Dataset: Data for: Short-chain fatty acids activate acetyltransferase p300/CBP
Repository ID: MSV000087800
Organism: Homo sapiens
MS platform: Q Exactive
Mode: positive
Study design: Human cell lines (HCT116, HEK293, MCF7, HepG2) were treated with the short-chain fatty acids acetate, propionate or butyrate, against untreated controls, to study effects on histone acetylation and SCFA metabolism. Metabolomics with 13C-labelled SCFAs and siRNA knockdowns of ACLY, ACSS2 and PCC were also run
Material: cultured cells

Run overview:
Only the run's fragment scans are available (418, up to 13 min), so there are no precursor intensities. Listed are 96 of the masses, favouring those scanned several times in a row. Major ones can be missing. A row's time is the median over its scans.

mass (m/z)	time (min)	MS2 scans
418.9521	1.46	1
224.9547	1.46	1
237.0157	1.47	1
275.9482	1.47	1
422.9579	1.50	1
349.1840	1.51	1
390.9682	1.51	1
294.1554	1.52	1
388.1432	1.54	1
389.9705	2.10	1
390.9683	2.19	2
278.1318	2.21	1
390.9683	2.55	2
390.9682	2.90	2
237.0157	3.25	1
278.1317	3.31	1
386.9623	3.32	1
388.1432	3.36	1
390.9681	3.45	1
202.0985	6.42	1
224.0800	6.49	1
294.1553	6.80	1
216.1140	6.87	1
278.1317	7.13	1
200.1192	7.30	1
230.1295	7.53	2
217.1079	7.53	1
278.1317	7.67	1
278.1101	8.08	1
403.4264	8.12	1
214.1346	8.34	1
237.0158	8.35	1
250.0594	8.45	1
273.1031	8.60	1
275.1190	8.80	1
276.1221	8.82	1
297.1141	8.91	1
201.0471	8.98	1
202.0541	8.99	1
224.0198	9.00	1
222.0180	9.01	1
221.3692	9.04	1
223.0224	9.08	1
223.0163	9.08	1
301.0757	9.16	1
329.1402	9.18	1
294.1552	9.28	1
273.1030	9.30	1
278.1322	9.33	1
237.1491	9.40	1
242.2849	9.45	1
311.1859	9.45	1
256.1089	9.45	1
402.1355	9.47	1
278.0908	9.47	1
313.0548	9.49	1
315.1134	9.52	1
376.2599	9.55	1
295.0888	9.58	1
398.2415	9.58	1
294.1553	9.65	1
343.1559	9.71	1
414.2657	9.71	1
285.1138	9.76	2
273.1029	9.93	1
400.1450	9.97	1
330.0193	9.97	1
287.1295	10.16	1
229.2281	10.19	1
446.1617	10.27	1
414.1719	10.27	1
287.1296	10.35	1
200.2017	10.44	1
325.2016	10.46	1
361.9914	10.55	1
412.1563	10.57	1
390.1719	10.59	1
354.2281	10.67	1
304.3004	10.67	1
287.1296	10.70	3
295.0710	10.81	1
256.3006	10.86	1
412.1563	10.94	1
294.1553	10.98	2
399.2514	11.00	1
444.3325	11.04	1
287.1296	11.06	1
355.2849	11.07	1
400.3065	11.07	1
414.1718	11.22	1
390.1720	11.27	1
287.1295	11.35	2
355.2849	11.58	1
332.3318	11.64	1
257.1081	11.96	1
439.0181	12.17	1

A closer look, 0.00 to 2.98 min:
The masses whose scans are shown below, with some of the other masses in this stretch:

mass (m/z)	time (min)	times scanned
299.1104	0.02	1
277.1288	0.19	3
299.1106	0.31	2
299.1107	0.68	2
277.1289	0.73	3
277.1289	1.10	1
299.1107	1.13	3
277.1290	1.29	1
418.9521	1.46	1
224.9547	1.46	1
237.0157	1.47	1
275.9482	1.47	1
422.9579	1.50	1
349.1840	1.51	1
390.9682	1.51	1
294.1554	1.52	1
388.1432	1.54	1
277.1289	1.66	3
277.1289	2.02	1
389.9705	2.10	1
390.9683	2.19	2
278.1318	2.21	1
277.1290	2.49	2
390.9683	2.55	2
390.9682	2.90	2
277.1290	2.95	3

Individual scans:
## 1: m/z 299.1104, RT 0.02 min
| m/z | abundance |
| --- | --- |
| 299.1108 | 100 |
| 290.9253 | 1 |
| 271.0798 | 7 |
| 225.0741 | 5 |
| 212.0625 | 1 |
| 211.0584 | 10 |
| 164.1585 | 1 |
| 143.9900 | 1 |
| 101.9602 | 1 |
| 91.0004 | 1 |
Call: [M+Na]+ of C12H20O7: Triethyl citrate, CCOC(=O)CC(O)(CC(=O)OCC)C(=O)OCC. (p = 0.91).
Peak assignments: 211.0584 C8H12NaO5+; 225.0741 C9H14NaO5+; 271.0798 C10H16NaO7+; 299.1108 precursor
Candidates for C12H20O7 [M+Na]+, with the chance of each: 0.91 Triethyl citrate, CCOC(=O)CC(O)(CC(=O)OCC)C(=O)OCC; 0.09 none of these

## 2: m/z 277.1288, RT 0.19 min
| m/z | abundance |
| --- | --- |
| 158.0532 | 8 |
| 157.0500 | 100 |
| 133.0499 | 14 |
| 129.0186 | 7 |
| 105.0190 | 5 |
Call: Putatively Triethyl citrate (C12H20O7, [M+H]+): CCOC(=O)CC(O)(CC(=O)OCC)C(=O)OCC.
Peak assignments: 105.0190 C3H5O4+

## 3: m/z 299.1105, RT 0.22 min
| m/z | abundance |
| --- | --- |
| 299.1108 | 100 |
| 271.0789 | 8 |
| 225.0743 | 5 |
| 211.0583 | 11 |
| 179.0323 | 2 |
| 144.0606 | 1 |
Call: [M+Na]+ of C12H20O7: Triethyl citrate, CCOC(=O)CC(O)(CC(=O)OCC)C(=O)OCC. (p = 0.93). Likely class: Carboxylic acids and derivatives.
Peak assignments: 179.0323 C7H8NaO4+; 211.0583 C8H12NaO5+; 225.0743 C9H14NaO5+; 271.0789 C10H16NaO7+; 299.1108 precursor
Candidates for C12H20O7 [M+Na]+, with the chance of each: 0.93 Triethyl citrate, CCOC(=O)CC(O)(CC(=O)OCC)C(=O)OCC; 0.07 none of these

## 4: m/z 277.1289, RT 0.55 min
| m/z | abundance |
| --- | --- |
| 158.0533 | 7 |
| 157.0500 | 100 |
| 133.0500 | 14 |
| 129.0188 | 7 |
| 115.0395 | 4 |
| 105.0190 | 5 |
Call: Putatively Triethyl citrate (C12H20O7, [M+H]+): CCOC(=O)CC(O)(CC(=O)OCC)C(=O)OCC Stereochemistry is not determined.
Peak assignments: 105.0190 C3H5O4+; 115.0395 C5H7O3+

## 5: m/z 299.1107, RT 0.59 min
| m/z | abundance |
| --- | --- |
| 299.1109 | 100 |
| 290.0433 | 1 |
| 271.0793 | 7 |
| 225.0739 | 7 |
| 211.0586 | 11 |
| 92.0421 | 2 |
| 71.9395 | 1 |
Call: [M+Na]+ of C12H20O7: Triethyl citrate, CCOC(=O)CC(O)(CC(=O)OCC)C(=O)OCC. (p = 0.92).
Peak assignments: 211.0586 C8H12NaO5+; 225.0739 C9H14NaO5+; 271.0793 C10H16NaO7+; 299.1109 precursor
Candidates for C12H20O7 [M+Na]+, with the chance of each: 0.92 Triethyl citrate, CCOC(=O)CC(O)(CC(=O)OCC)C(=O)OCC; 0.08 none of these

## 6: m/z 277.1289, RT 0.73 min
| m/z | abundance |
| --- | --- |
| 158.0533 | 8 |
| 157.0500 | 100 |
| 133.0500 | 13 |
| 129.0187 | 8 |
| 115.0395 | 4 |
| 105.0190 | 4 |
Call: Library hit: Triethyl citrate; C12H20O7; [M+H]+; CCOC(=O)CC(O)(CC(=O)OCC)C(=O)OCC.
Peak assignments: 105.0190 C3H5O4+; 115.0395 C5H7O3+

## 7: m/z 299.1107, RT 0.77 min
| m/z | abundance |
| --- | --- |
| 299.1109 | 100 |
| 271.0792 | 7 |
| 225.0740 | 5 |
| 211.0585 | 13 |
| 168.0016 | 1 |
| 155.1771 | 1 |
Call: [M+Na]+ of C12H20O7: Triethyl citrate, CCOC(=O)CC(O)(CC(=O)OCC)C(=O)OCC. (p = 0.93).
Peak assignments: 211.0585 C8H12NaO5+; 225.0740 C9H14NaO5+; 271.0792 C10H16NaO7+; 299.1109 precursor
Candidates for C12H20O7 [M+Na]+, with the chance of each: 0.93 Triethyl citrate, CCOC(=O)CC(O)(CC(=O)OCC)C(=O)OCC; 0.07 none of these

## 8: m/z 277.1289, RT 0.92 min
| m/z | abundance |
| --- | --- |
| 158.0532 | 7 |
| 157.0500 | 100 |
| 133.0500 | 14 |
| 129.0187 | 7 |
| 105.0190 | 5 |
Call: Putatively Triethyl citrate (C12H20O7, [M+H]+): CCOC(=O)CC(O)(CC(=O)OCC)C(=O)OCC No standard was run, so an isomer is possible.
Peak assignments: 105.0190 C3H5O4+

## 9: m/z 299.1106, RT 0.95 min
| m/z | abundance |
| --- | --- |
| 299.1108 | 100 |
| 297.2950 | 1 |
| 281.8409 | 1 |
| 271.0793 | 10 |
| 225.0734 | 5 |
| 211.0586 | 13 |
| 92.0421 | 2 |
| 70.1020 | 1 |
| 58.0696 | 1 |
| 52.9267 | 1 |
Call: [M+Na]+ of C12H20O7: Triethyl citrate, CCOC(=O)CC(O)(CC(=O)OCC)C(=O)OCC. (p = 0.91).
Peak assignments: 211.0586 C8H12NaO5+; 225.0734 C9H14NaO5+; 271.0793 C10H16NaO7+; 299.1108 precursor
Candidates for C12H20O7 [M+Na]+, with the chance of each: 0.91 Triethyl citrate, CCOC(=O)CC(O)(CC(=O)OCC)C(=O)OCC; 0.09 none of these

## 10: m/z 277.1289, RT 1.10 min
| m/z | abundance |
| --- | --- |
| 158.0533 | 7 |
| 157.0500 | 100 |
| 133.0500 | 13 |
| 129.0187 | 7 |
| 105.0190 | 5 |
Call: Level 2: Triethyl citrate | C12H20O7 | [M+H]+ | CCOC(=O)CC(O)(CC(=O)OCC)C(=O)OCC A positional isomer or stereoisomer could give the same spectrum.
Peak assignments: 105.0190 C3H5O4+

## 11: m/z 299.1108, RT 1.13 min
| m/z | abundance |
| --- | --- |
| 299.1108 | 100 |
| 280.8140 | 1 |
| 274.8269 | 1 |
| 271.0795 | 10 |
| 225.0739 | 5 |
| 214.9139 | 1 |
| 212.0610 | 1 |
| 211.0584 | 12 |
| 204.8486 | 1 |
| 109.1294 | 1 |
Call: [M+Na]+ of C12H20O7: Triethyl citrate, CCOC(=O)CC(O)(CC(=O)OCC)C(=O)OCC. (p = 0.92). Likely class: Carboxylic acids and derivatives.
Peak assignments: 211.0584 C8H12NaO5+; 225.0739 C9H14NaO5+; 271.0795 C10H16NaO7+; 299.1108 precursor
Candidates for C12H20O7 [M+Na]+, with the chance of each: 0.92 Triethyl citrate, CCOC(=O)CC(O)(CC(=O)OCC)C(=O)OCC; 0.08 none of these

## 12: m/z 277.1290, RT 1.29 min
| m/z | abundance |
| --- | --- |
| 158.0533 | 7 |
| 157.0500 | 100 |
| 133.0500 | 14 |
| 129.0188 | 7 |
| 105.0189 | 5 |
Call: C12H20O7, seen as [M+H]+. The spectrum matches Triethyl citrate, C(=O)(OCC)C(O)(CC(=O)OCC)CC(=O)OCC (MSI level 2).
Peak assignments: 105.0189 C3H5O4+

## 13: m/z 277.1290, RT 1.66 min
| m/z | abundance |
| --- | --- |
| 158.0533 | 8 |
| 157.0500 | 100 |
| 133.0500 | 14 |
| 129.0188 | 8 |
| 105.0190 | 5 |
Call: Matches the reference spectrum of Triethyl citrate. Formula C12H20O7, ion [M+H]+, structure CCOC(=O)CC(O)(CC(=O)OCC)C(=O)OCC.
Peak assignments: 105.0190 C3H5O4+

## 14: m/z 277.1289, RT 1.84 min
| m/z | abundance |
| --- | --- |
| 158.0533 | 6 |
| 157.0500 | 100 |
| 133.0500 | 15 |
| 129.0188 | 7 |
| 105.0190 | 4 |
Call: [M+H]+ of Triethyl citrate (C12H20O7); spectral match. CCOC(=O)CC(O)(CC(=O)OCC)C(=O)OCC.
Peak assignments: 105.0190 C3H5O4+

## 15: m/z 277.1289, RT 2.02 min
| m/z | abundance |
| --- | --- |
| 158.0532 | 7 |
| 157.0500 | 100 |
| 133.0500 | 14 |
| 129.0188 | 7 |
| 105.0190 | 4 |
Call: C12H20O7, seen as [M+H]+. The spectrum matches Triethyl citrate, CCOC(=O)CC(O)(CC(=O)OCC)C(=O)OCC (MSI level 2).
Peak assignments: 105.0190 C3H5O4+

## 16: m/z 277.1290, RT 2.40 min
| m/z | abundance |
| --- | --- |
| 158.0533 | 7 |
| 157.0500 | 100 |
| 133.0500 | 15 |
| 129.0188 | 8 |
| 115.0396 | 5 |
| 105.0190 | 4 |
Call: Level 2: Triethyl citrate | C12H20O7 | [M+H]+ | CCOC(=O)CC(O)(CC(=O)OCC)C(=O)OCC Regioisomers cannot be ruled out by MS2.
Peak assignments: 105.0190 C3H5O4+; 115.0396 C5H7O3+

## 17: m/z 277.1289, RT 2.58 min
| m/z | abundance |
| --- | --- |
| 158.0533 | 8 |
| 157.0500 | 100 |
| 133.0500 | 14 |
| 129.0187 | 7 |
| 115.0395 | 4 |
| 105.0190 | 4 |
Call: [M+H]+, C12H20O7, CCOC(=O)CC(O)(CC(=O)OCC)C(=O)OCC, Triethyl citrate [level 2].
Peak assignments: 105.0190 C3H5O4+; 115.0395 C5H7O3+

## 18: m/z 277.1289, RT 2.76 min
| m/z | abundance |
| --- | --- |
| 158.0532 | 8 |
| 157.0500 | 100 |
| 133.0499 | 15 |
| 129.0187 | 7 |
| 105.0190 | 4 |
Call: Level 2: Triethyl citrate | C12H20O7 | [M+H]+ | CCOC(=O)CC(O)(CC(=O)OCC)C(=O)OCC Regioisomers cannot be ruled out by MS2.
Peak assignments: 105.0190 C3H5O4+

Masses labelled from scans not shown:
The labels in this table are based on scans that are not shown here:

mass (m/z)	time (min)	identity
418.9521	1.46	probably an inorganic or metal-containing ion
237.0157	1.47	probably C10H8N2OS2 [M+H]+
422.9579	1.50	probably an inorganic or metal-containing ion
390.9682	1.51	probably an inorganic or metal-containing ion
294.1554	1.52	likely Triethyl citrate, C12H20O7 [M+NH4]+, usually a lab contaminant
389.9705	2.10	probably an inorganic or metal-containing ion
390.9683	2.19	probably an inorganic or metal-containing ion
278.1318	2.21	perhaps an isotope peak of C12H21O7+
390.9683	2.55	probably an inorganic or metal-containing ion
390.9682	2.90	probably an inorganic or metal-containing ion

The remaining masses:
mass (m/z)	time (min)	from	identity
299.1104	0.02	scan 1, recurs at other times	Triethyl citrate, C12H20O7 [M+Na]+, usually a lab contaminant (perhaps background, or a peak's tail)
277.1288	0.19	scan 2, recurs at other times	putatively Triethyl citrate, C12H20O7 [M+H]+, usually a lab contaminant (perhaps background, or a peak's tail)
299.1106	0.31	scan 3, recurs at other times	Triethyl citrate, C12H20O7 [M+Na]+, usually a lab contaminant (perhaps background, or a peak's tail)
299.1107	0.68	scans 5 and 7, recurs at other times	Triethyl citrate, C12H20O7 [M+Na]+, usually a lab contaminant (perhaps background, or a peak's tail)
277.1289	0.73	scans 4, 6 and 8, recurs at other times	putatively Triethyl citrate, C12H20O7 [M+H]+, usually a lab contaminant (perhaps background, or a peak's tail)
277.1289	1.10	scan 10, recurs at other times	putatively Triethyl citrate, C12H20O7 [M+H]+, usually a lab contaminant (perhaps background, or a peak's tail)
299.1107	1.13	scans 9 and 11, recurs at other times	Triethyl citrate, C12H20O7 [M+Na]+, usually a lab contaminant (perhaps background, or a peak's tail)
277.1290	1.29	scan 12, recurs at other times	putatively Triethyl citrate, C12H20O7 [M+H]+, usually a lab contaminant (perhaps background, or a peak's tail)
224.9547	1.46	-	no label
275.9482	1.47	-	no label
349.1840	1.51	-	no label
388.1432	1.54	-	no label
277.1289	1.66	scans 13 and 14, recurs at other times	putatively Triethyl citrate, C12H20O7 [M+H]+, usually a lab contaminant (perhaps background, or a peak's tail)
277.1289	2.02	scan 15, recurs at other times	putatively Triethyl citrate, C12H20O7 [M+H]+, usually a lab contaminant (perhaps background, or a peak's tail)
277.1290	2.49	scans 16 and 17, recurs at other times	putatively Triethyl citrate, C12H20O7 [M+H]+, usually a lab contaminant (perhaps background, or a peak's tail)
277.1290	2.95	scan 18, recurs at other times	putatively Triethyl citrate, C12H20O7 [M+H]+, usually a lab contaminant (perhaps background, or a peak's tail)